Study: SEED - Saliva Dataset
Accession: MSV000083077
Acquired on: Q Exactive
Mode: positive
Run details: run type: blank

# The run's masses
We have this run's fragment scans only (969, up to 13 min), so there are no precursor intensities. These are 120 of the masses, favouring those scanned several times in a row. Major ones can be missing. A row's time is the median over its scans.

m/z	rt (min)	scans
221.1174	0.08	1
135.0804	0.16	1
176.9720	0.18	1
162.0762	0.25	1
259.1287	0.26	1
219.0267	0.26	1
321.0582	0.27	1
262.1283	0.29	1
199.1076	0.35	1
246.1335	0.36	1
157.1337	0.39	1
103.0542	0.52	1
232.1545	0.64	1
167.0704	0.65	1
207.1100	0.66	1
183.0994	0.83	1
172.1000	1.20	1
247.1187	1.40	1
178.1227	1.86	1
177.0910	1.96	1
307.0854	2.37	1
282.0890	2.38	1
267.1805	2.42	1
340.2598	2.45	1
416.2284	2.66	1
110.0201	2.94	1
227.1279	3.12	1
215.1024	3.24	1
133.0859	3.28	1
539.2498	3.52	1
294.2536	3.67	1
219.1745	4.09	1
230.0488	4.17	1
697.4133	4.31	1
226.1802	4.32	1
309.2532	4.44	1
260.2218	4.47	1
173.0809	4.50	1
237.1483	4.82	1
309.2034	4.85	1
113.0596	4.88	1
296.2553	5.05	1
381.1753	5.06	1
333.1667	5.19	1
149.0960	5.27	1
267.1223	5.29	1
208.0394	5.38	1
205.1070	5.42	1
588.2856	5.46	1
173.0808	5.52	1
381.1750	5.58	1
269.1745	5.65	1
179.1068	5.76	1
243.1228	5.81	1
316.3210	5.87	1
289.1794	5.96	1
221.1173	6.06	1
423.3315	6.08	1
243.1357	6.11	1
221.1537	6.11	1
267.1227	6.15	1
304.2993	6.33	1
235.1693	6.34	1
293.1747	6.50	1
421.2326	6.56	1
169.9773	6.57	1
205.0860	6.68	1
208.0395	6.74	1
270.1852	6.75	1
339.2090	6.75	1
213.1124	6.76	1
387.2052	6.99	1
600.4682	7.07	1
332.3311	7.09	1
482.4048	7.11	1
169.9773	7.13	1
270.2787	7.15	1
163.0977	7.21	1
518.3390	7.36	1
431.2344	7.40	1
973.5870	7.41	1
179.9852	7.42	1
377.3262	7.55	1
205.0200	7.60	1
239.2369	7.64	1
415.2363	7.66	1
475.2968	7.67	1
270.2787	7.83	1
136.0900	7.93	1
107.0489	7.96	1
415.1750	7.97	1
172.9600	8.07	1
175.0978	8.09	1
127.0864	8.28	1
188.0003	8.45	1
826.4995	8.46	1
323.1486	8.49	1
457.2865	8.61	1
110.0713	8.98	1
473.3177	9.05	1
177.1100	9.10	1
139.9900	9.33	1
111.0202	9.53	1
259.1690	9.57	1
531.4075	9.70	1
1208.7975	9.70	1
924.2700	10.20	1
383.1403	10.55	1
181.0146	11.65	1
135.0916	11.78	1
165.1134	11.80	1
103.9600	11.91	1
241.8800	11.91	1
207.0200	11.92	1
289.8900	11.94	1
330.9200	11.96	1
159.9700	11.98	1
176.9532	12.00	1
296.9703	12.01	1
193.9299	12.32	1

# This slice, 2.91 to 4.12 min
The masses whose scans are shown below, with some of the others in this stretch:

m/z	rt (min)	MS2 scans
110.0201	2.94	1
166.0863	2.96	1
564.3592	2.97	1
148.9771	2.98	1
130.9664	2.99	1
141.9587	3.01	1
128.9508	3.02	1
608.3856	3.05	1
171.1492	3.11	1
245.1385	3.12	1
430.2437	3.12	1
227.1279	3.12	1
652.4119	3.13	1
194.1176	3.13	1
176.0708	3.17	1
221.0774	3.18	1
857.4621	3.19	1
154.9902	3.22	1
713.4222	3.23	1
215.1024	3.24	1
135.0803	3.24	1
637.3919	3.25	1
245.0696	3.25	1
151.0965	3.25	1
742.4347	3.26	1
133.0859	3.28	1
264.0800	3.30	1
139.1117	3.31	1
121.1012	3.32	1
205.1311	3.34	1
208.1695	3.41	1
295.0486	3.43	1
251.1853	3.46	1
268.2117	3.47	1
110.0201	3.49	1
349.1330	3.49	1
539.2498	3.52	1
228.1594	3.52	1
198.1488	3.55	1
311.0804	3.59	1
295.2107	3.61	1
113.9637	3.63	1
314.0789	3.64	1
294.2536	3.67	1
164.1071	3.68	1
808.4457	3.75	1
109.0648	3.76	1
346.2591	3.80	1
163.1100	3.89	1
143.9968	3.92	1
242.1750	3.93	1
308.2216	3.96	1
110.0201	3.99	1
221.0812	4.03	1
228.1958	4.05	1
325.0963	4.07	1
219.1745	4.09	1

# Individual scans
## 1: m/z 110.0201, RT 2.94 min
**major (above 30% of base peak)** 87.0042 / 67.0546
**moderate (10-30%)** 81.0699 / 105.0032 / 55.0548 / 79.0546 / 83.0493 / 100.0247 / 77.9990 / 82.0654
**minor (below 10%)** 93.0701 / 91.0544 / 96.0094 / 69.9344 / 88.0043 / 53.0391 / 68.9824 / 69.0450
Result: Reads as inorganic or metal-containing ion. A better scan would help confirm this.

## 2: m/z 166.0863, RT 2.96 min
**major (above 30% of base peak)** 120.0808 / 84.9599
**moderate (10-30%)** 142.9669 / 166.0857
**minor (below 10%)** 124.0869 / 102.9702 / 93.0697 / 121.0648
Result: Likely Phenylalanine, NC(Cc1ccccc1)C(=O)O (C9H11NO2, [M+H]+). Class: Carboxylic acids and derivatives.
Peaks: 93.0697: C7H9+ (*Cc1ccccc1) | 120.0808: C8H10N+ phenylalanine immonium | 121.0648: C8H9O+ (loss of CH3NO) | 166.0857: C9H12NO2+ (precursor)
Possible structures for C9H11NO2 [M+H]+ (probability): 84% Phenylalanine, NC(Cc1ccccc1)C(=O)O | 16% none of these

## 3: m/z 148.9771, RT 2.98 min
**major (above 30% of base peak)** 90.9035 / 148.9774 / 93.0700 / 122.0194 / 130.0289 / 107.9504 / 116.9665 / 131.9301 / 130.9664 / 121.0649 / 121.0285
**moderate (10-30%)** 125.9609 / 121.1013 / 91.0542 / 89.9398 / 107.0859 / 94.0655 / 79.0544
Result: Losses from the precursor: H2O to 130.9664.

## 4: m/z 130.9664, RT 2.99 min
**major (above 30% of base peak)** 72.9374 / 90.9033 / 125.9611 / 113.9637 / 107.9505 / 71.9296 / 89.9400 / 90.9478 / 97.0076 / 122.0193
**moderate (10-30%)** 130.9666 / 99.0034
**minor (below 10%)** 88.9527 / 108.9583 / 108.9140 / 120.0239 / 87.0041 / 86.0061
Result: Probably not a sample metabolite as such: iron adduct ion, FeC2H5NO2+.

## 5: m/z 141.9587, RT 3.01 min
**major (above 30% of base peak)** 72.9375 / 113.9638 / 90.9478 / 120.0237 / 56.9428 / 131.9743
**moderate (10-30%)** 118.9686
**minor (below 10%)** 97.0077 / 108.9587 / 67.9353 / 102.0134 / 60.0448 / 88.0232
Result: Reads as inorganic or metal-containing ion.

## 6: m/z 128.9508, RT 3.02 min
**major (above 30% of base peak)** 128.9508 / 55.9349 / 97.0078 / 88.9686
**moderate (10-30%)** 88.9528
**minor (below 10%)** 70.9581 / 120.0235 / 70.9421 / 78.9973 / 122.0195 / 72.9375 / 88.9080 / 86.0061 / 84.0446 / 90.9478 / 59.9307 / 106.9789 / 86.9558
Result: Reads as inorganic or metal-containing ion.

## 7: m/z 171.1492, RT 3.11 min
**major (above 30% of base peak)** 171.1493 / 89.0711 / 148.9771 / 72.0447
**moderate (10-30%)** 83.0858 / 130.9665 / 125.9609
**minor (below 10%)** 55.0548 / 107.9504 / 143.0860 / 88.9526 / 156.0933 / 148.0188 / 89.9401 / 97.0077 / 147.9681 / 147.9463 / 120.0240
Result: Tentatively 3-Cyclohexyl-1,1-dimethylurea, CN(C)C(=O)NC1CCCCC1 or a related isomer (C9H18N2O, [M+H]+).
Peaks: 55.0548: C4H7+ (loss of C5H12N2O) | 72.0447: C3H6NO+ (loss of C6H13N) | 83.0858: C6H11+ (loss of C3H8N2O) | 89.0711: C3H9N2O+ (loss of C6H10) | 171.1493: C9H19N2O+ (precursor)
Possible structures for C9H18N2O [M+H]+ (probability): 30% 3-Cyclohexyl-1,1-dimethylurea, CN(C)C(=O)NC1CCCCC1 | 70% none of these

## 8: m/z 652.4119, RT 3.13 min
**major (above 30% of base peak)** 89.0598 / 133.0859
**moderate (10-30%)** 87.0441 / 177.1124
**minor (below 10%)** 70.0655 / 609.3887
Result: Likely HO-PEG14-OH, OCCOCCOCCOCCOCCOCCOCCOCCOCCOCCOCCOCCOCCOCCO (C28H58O15, [M+NH4]+).
Peaks: 87.0441: C4H7O2+ | 89.0598: C4H9O2+ (*CCOCCO) | 133.0859: C6H13O3+ (*CCOCCOCCO) | 177.1124: C8H17O4+ (*CCOCCOCCOCCO)
Possible structures for C28H58O15 [M+NH4]+ (probability): 86% HO-PEG14-OH, OCCOCCOCCOCCOCCOCCOCCOCCOCCOCCOCCOCCOCCOCCO | 14% none of these

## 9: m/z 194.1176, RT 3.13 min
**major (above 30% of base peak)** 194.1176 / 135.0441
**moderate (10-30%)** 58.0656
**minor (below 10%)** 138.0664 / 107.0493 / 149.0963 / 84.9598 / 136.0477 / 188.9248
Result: [M]+ of C11H16NO2; best candidate, uncertain: (4-carboxyphenyl)methyl-trimethylazanium, C[N+](C)(C)Cc1ccc(C(=O)O)cc1.
Peaks: 58.0656: C3H8N+ (loss of C8H8O2) | 107.0493: C7H7O+ (loss of C4H9NO) | 135.0441: C8H7O2+ (loss of C3H9N) | 149.0963: C10H13O+ (loss of CH3NO) | 194.1176: C11H16NO2+ (precursor)
Possible structures for C11H16NO2 [M]+ (probability): 57% (4-carboxyphenyl)methyl-trimethylazanium, C[N+](C)(C)Cc1ccc(C(=O)O)cc1 | 6% (3-carboxyphenyl)methyl-trimethylazanium, C[N+](C)(C)Cc1cccc(C(=O)O)c1 | 37% none of these

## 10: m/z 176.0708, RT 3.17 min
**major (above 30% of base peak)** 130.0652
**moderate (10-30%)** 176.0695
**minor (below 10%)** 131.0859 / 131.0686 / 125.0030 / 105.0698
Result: Likely Indole-3-acetic acid, O=C(O)Cc1c[nH]c2ccccc12 (C10H9NO2, [M+H]+).
Peaks: 130.0652: C9H8N+ indolylmethyl (quinolinium) | 176.0695: C10H10NO2+ (precursor)
Possible structures for C10H9NO2 [M+H]+ (probability): 74% Indole-3-acetic acid, O=C(O)Cc1c[nH]c2ccccc12 | 26% none of these

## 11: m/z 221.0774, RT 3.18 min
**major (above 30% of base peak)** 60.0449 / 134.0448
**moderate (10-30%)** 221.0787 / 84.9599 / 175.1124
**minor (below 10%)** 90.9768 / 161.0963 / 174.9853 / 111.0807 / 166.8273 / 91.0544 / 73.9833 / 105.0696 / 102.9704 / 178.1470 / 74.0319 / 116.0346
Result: Tentative composition C7H13N2O6+.
Peaks: 60.0449: C2H6NO+ (loss of C5H7NO5) | 116.0346: C4H6NO3+ (loss of C3H7NO3) | 134.0448: C4H8NO4+ (loss of C3H5NO2) | 221.0787: C7H13N2O6+ (precursor)
Possible structures for C7H12N2O6 [M+H]+ (probability): 42% H-ser-asp-oh, NC(CO)C(=O)NC(CC(=O)O)C(=O)O | 58% none of these

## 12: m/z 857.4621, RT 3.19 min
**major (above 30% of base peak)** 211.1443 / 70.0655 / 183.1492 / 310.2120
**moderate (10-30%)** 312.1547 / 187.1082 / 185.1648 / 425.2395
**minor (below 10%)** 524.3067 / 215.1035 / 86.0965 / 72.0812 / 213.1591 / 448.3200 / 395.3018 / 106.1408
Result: Ion C38H65N8O14+, likely [M+H]+ of C38H64N8O14; structure open.
Peaks: 70.0655: C4H8N+ | 72.0812: C4H10N+ | 86.0965: C5H12N+ | 183.1492: C10H19N2O+ | 185.1648: C10H21N2O+ | 187.1082: C8H15N2O3+ | 211.1443: C11H19N2O2+ | 310.2120: C16H28N3O3+ | 312.1547: C14H22N3O5+

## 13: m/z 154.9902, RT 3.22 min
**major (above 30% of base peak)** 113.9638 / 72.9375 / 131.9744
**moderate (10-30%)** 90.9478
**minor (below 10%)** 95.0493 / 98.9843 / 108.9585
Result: Reads as inorganic or metal-containing ion.

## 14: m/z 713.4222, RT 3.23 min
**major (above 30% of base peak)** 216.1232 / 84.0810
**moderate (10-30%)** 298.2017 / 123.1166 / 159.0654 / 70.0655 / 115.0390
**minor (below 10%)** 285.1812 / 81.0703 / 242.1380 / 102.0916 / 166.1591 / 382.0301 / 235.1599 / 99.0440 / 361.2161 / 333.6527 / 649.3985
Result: Tentative composition C36H61N2O12+.
Peaks: 70.0655: C4H8N+ | 81.0703: C6H9+ | 84.0810: C5H10N+ | 102.0916: C5H12NO+ | 115.0390: C5H7O3+ | 123.1166: C9H15+ | 159.0654: C7H11O4+ | 166.1591: C11H20N+ | 216.1232: C10H18NO4+ | 242.1380: C12H20NO4+ | 285.1812: C14H25N2O4+ | 298.2017: C16H28NO4+

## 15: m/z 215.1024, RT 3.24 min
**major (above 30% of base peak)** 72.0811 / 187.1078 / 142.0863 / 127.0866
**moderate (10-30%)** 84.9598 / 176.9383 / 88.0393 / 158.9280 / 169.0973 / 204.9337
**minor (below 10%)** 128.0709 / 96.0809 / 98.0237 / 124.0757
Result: Ion C9H15N2O4+, likely [M+H]+ of C9H14N2O4; structure open.
Peaks: 72.0811: C4H10N+ (loss of C5H5NO4) | 88.0393: C3H6NO2+ (loss of C6H9NO2) | 96.0809: C6H10N+ (loss of C3H5NO4) | 127.0866: C6H11N2O+ (loss of C3H4O3) | 128.0709: C6H10NO2+ (loss of C3H5NO2) | 142.0863: C7H12NO2+ (loss of C2H3NO2) | 169.0973: C8H13N2O2+ (loss of CH2O2) | 187.1078: C8H15N2O3+ (loss of CO)
Possible structures (probability): 6% Cairomycin A, CC(C)C1NC(=O)C(CC(=O)O)NC1=O as [M+H]+ | 6% Aspartyl-Valine, CC(C)C(NC(=O)C(N)CC(=O)O)C(=O)O as [M+H-H2O]+ | 88% none of these

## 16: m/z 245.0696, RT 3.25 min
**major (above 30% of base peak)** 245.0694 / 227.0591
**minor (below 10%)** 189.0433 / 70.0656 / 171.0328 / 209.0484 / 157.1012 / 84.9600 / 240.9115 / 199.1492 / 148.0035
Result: Reads as metal adduct ion.

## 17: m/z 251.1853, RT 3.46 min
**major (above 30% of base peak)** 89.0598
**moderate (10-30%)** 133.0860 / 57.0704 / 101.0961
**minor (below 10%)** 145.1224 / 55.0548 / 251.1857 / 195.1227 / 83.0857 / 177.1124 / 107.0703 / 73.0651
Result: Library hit: Tetraethyleneglycol monobutyl ether; C12H26O5; [M+H]+; CCCCOCCOCCOCCOCCO. A positional isomer or stereoisomer could give the same spectrum.
Peaks: 55.0548: C4H7+ | 57.0704: C4H9+ (*CCCC) | 73.0651: C4H9O+ (*OCCCC) | 83.0857: C6H11+ | 89.0598: C4H9O2+ (*CCOCCO) | 101.0961: C6H13O+ (*CCOCCCC) | 107.0703: C4H11O3+ (*OCCOCCO) | 133.0860: C6H13O3+ (*CCOCCOCCO) | 145.1224: C8H17O2+ (*CCOCCOCCCC) | 177.1124: C8H17O4+ (*CCOCCOCCOCCO) | 195.1227: C8H19O5+ (*OCCOCCOCCOCCO) | 251.1857: C12H27O5+ (precursor)

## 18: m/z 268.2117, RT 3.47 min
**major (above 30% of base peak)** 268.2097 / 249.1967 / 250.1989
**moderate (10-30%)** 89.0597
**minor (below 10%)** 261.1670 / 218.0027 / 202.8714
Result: Appears at about the same time as scan 17, and together they fit one molecule, C12H26O5, as [M+H]+ there and [M+NH4]+ here. The ion is then C12H30NO5+.

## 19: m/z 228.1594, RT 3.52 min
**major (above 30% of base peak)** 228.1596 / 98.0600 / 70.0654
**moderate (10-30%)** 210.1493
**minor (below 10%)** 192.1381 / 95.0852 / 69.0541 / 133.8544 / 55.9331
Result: The ion is C12H22NO3+.
Peaks: 70.0654: C4H8N+ (loss of C8H14O3) | 95.0852: C7H11+ (loss of C5H11NO3) | 98.0600: C5H8NO+ (loss of C7H14O2) | 192.1381: C12H18NO+ (loss of 2 H2O) | 210.1493: C12H20NO2+ (loss of H2O) | 228.1596: C12H22NO3+ (precursor)

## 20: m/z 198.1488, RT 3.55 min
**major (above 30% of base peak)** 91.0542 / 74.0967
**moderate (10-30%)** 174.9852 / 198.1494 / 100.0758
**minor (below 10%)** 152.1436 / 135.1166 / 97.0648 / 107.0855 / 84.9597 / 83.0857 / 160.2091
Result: The ion is C11H20NO2+.
Peaks: 74.0967: C4H12N+ (loss of C7H8O2) | 83.0857: C6H11+ (loss of C5H9NO2) | 91.0542: C7H7+ | 97.0648: C6H9O+ (loss of C5H11NO) | 100.0758: C5H10NO+ (loss of C6H10O) | 107.0855: C8H11+ (loss of C3H9NO2) | 135.1166: C10H15+ (loss of CH5NO2) | 152.1436: C10H18N+ (loss of CH2O2) | 198.1494: C11H20NO2+ (precursor)

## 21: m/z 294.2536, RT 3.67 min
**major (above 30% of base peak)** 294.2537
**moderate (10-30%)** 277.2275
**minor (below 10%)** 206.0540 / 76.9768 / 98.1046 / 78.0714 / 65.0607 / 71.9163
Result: The ion is C17H32N3O+.
Peaks: 277.2275: C17H29N2O+ (loss of NH3) | 294.2537: C17H32N3O+ (precursor)

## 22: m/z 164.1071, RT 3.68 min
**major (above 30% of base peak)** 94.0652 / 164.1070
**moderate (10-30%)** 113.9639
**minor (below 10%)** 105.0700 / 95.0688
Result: Ion C10H14NO+, likely [M+H]+ of C10H13NO; structure open.
Peaks: 94.0652: C6H8N+ (loss of C4H6O) | 105.0700: C8H9+ (loss of C2H5NO) | 164.1070: C10H14NO+ (precursor)

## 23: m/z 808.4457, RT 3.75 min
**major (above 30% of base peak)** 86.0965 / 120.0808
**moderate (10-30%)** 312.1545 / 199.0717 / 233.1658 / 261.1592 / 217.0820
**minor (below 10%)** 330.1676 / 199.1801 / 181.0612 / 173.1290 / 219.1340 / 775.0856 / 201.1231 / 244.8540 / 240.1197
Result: Ion C38H62N7O12+, likely [M+H]+ of C38H61N7O12; structure open. Class: Polypeptides.
Peaks: 86.0965: C5H12N+ | 120.0808: C8H10N+ | 173.1290: C8H17N2O2+ | 181.0612: C8H9N2O3+ | 199.0717: C8H11N2O4+ | 199.1801: C11H23N2O+ | 201.1231: C9H17N2O3+ | 217.0820: C8H13N2O5+ | 219.1340: C9H19N2O4+ | 233.1658: C14H21N2O+ | 261.1592: C15H21N2O2+ | 330.1676: C15H20N7O2+

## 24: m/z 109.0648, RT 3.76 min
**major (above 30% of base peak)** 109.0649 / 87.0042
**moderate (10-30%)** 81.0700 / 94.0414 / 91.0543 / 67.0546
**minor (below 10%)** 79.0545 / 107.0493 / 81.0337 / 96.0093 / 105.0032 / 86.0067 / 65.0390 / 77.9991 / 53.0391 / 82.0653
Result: The ion is C7H9O+.
Peaks: 53.0391: C4H5+ (loss of C3H4O) | 65.0390: C5H5+ (loss of C2H4O) | 67.0546: C5H7+ (loss of C2H2O) | 79.0545: C6H7+ (loss of CH2O) | 81.0337: C5H5O+ (loss of C2H4) | 81.0700: C6H9+ (loss of CO) | 91.0543: C7H7+ (loss of H2O) | 94.0414: C6H6O+• | 109.0649: C7H9O+ (precursor)

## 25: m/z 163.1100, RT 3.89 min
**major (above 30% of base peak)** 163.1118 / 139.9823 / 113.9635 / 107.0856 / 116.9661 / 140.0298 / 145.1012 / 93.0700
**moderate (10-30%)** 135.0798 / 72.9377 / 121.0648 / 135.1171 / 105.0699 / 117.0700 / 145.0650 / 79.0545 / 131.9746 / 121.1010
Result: Ion C11H15O+, likely [M+H]+ of C11H14O; structure open.

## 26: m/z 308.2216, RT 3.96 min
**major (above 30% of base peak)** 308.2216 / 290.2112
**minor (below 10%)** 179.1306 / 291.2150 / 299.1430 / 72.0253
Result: Ion C18H30NO3+, likely [M+H]+ of C18H29NO3; structure open.
Peaks: 290.2112: C18H28NO2+ (loss of H2O) | 308.2216: C18H30NO3+ (precursor)
Possible structures for C18H29NO3 [M+H]+ (probability): 6% 1-hydroxy-12-(5-hydroxy-6-methylpyridin-2-yl)dodecan-6-one, Cc1nc(CCCCCCC(=O)CCCCCO)ccc1O | 4% 12-(4-hydroxyanilino)dodecanoic acid, O=C(O)CCCCCCCCCCCNc1ccc(O)cc1 | 3% O=C(O)CC1(CN2CC3(CCCCC3)CC2=O)CCCCC1 | 87% none of these

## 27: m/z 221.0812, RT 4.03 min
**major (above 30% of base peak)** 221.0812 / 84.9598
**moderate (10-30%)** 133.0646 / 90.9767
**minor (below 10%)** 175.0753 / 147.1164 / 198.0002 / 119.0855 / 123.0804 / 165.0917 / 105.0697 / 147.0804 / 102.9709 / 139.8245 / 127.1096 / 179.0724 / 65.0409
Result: Losses from the precursor: CH2O2 to 175.0753, C2H2O3 to 147.0804. Fragments with one fitting formula: 165.0917 C10H13O2+, 123.0804 C8H11O+, 119.0855 C9H11+, 105.0697 C8H9+.

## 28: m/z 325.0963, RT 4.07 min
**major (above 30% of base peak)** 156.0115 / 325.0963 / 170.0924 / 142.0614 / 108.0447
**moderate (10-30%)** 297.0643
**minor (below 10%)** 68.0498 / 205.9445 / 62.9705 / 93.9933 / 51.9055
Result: Ion C13H17N4O4S+, likely [M+H]+ of C13H16N4O4S; structure open.
Peaks: 68.0498: C4H6N+ | 108.0447: C6H6NO+ | 142.0614: C5H8N3O2+ (loss of C8H9NO2S) | 156.0115: C6H6NO2S+ (loss of C7H11N3O2) | 170.0924: C7H12N3O2+ (loss of C6H5NO2S) | 297.0643: C11H13N4O4S+ (loss of C2H4) | 325.0963: C13H17N4O4S+ (precursor)
Possible structures for C13H16N4O4S [M+H]+ (probability): 9% CCOc1nc(NS(=O)(=O)c2ccc(N)cc2)cc(OC)n1 (in silico) | 5% CCOc1cc(NS(=O)(=O)c2ccc(N)cc2)nc(OC)n1 (in silico) | 3% CCOc1cc(OC)nc(NS(=O)(=O)c2ccc(N)cc2)n1 (in silico) | 83% none of these

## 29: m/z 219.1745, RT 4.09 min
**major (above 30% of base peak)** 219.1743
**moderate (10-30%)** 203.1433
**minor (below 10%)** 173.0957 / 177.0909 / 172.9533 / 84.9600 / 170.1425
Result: Tentative composition C15H23O+.

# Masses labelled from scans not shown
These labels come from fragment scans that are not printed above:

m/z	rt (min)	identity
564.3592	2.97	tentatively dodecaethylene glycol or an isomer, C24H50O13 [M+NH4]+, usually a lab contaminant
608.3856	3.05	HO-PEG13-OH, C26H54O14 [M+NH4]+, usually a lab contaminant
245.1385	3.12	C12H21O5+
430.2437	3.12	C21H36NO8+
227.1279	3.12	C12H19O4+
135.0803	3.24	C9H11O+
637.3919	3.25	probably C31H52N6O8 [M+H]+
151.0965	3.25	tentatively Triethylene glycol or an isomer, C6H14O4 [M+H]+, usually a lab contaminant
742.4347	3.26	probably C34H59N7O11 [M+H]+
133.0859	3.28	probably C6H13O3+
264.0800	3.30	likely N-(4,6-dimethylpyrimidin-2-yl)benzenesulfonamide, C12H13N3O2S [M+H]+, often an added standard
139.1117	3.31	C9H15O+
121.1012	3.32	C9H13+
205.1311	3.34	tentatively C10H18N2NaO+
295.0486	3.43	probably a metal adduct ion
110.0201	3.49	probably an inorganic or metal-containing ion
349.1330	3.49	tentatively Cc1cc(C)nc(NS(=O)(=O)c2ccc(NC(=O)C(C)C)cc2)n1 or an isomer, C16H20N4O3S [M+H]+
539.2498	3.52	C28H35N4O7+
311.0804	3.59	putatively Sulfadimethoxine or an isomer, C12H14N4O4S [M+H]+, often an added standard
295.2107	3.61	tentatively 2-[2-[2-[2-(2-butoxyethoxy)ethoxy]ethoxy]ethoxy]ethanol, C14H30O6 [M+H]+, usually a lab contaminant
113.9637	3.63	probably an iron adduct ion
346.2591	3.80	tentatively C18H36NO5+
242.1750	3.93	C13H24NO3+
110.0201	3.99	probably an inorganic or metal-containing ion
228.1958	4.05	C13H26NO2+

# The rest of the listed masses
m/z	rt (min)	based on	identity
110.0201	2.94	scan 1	probably an inorganic or metal-containing ion
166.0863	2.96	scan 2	likely Phenylalanine, C9H11NO2 [M+H]+
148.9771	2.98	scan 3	no label
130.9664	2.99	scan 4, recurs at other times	probably an iron adduct ion (perhaps background, or a peak's tail)
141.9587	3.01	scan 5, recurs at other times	probably an inorganic or metal-containing ion (perhaps background, or a peak's tail)
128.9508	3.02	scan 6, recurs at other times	probably an inorganic or metal-containing ion (perhaps background, or a peak's tail)
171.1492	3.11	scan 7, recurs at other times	tentatively 3-Cyclohexyl-1,1-dimethylurea or an isomer, C9H18N2O [M+H]+ (perhaps background, or a peak's tail)
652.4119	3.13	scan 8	likely HO-PEG14-OH, C28H58O15 [M+NH4]+, usually a lab contaminant
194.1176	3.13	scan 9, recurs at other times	tentatively (4-carboxyphenyl)methyl-trimethylazanium, C11H16NO2 [M]+, usually a lab contaminant (perhaps background, or a peak's tail)
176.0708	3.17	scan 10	likely Indole-3-acetic acid, C10H9NO2 [M+H]+
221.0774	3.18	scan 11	tentatively C7H13N2O6+
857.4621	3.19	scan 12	probably C38H64N8O14 [M+H]+
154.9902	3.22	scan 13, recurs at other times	probably an inorganic or metal-containing ion (perhaps background, or a peak's tail)
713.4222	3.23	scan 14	tentatively C36H61N2O12+
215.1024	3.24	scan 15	probably C9H14N2O4 [M+H]+
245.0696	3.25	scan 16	probably a metal adduct ion
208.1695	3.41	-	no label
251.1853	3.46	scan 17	putatively Tetraethyleneglycol monobutyl ether, C12H26O5 [M+H]+, usually a lab contaminant
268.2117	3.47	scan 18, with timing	probably [M+NH4]+ of the molecule that gives 251.1853 (putatively Tetraethyleneglycol monobutyl ether), usually a lab contaminant
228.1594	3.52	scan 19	C12H22NO3+
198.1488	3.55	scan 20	C11H20NO2+
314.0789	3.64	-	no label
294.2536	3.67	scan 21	C17H32N3O+
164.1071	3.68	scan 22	probably C10H13NO [M+H]+
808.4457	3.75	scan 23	probably C38H61N7O12 [M+H]+
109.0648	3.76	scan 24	C7H9O+
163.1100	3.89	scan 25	probably C11H14O [M+H]+
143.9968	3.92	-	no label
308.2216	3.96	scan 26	probably C18H29NO3 [M+H]+
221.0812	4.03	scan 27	no label
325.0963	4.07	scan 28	probably C13H16N4O4S [M+H]+
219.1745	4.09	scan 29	tentatively C15H23O+

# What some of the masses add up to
- At 3.46 min, 2 masses probably come from one molecule, putatively Tetraethyleneglycol monobutyl ether (C12H26O5), usually a lab contaminant: 251.1853 [M+H]+ and 268.2117 [M+NH4]+.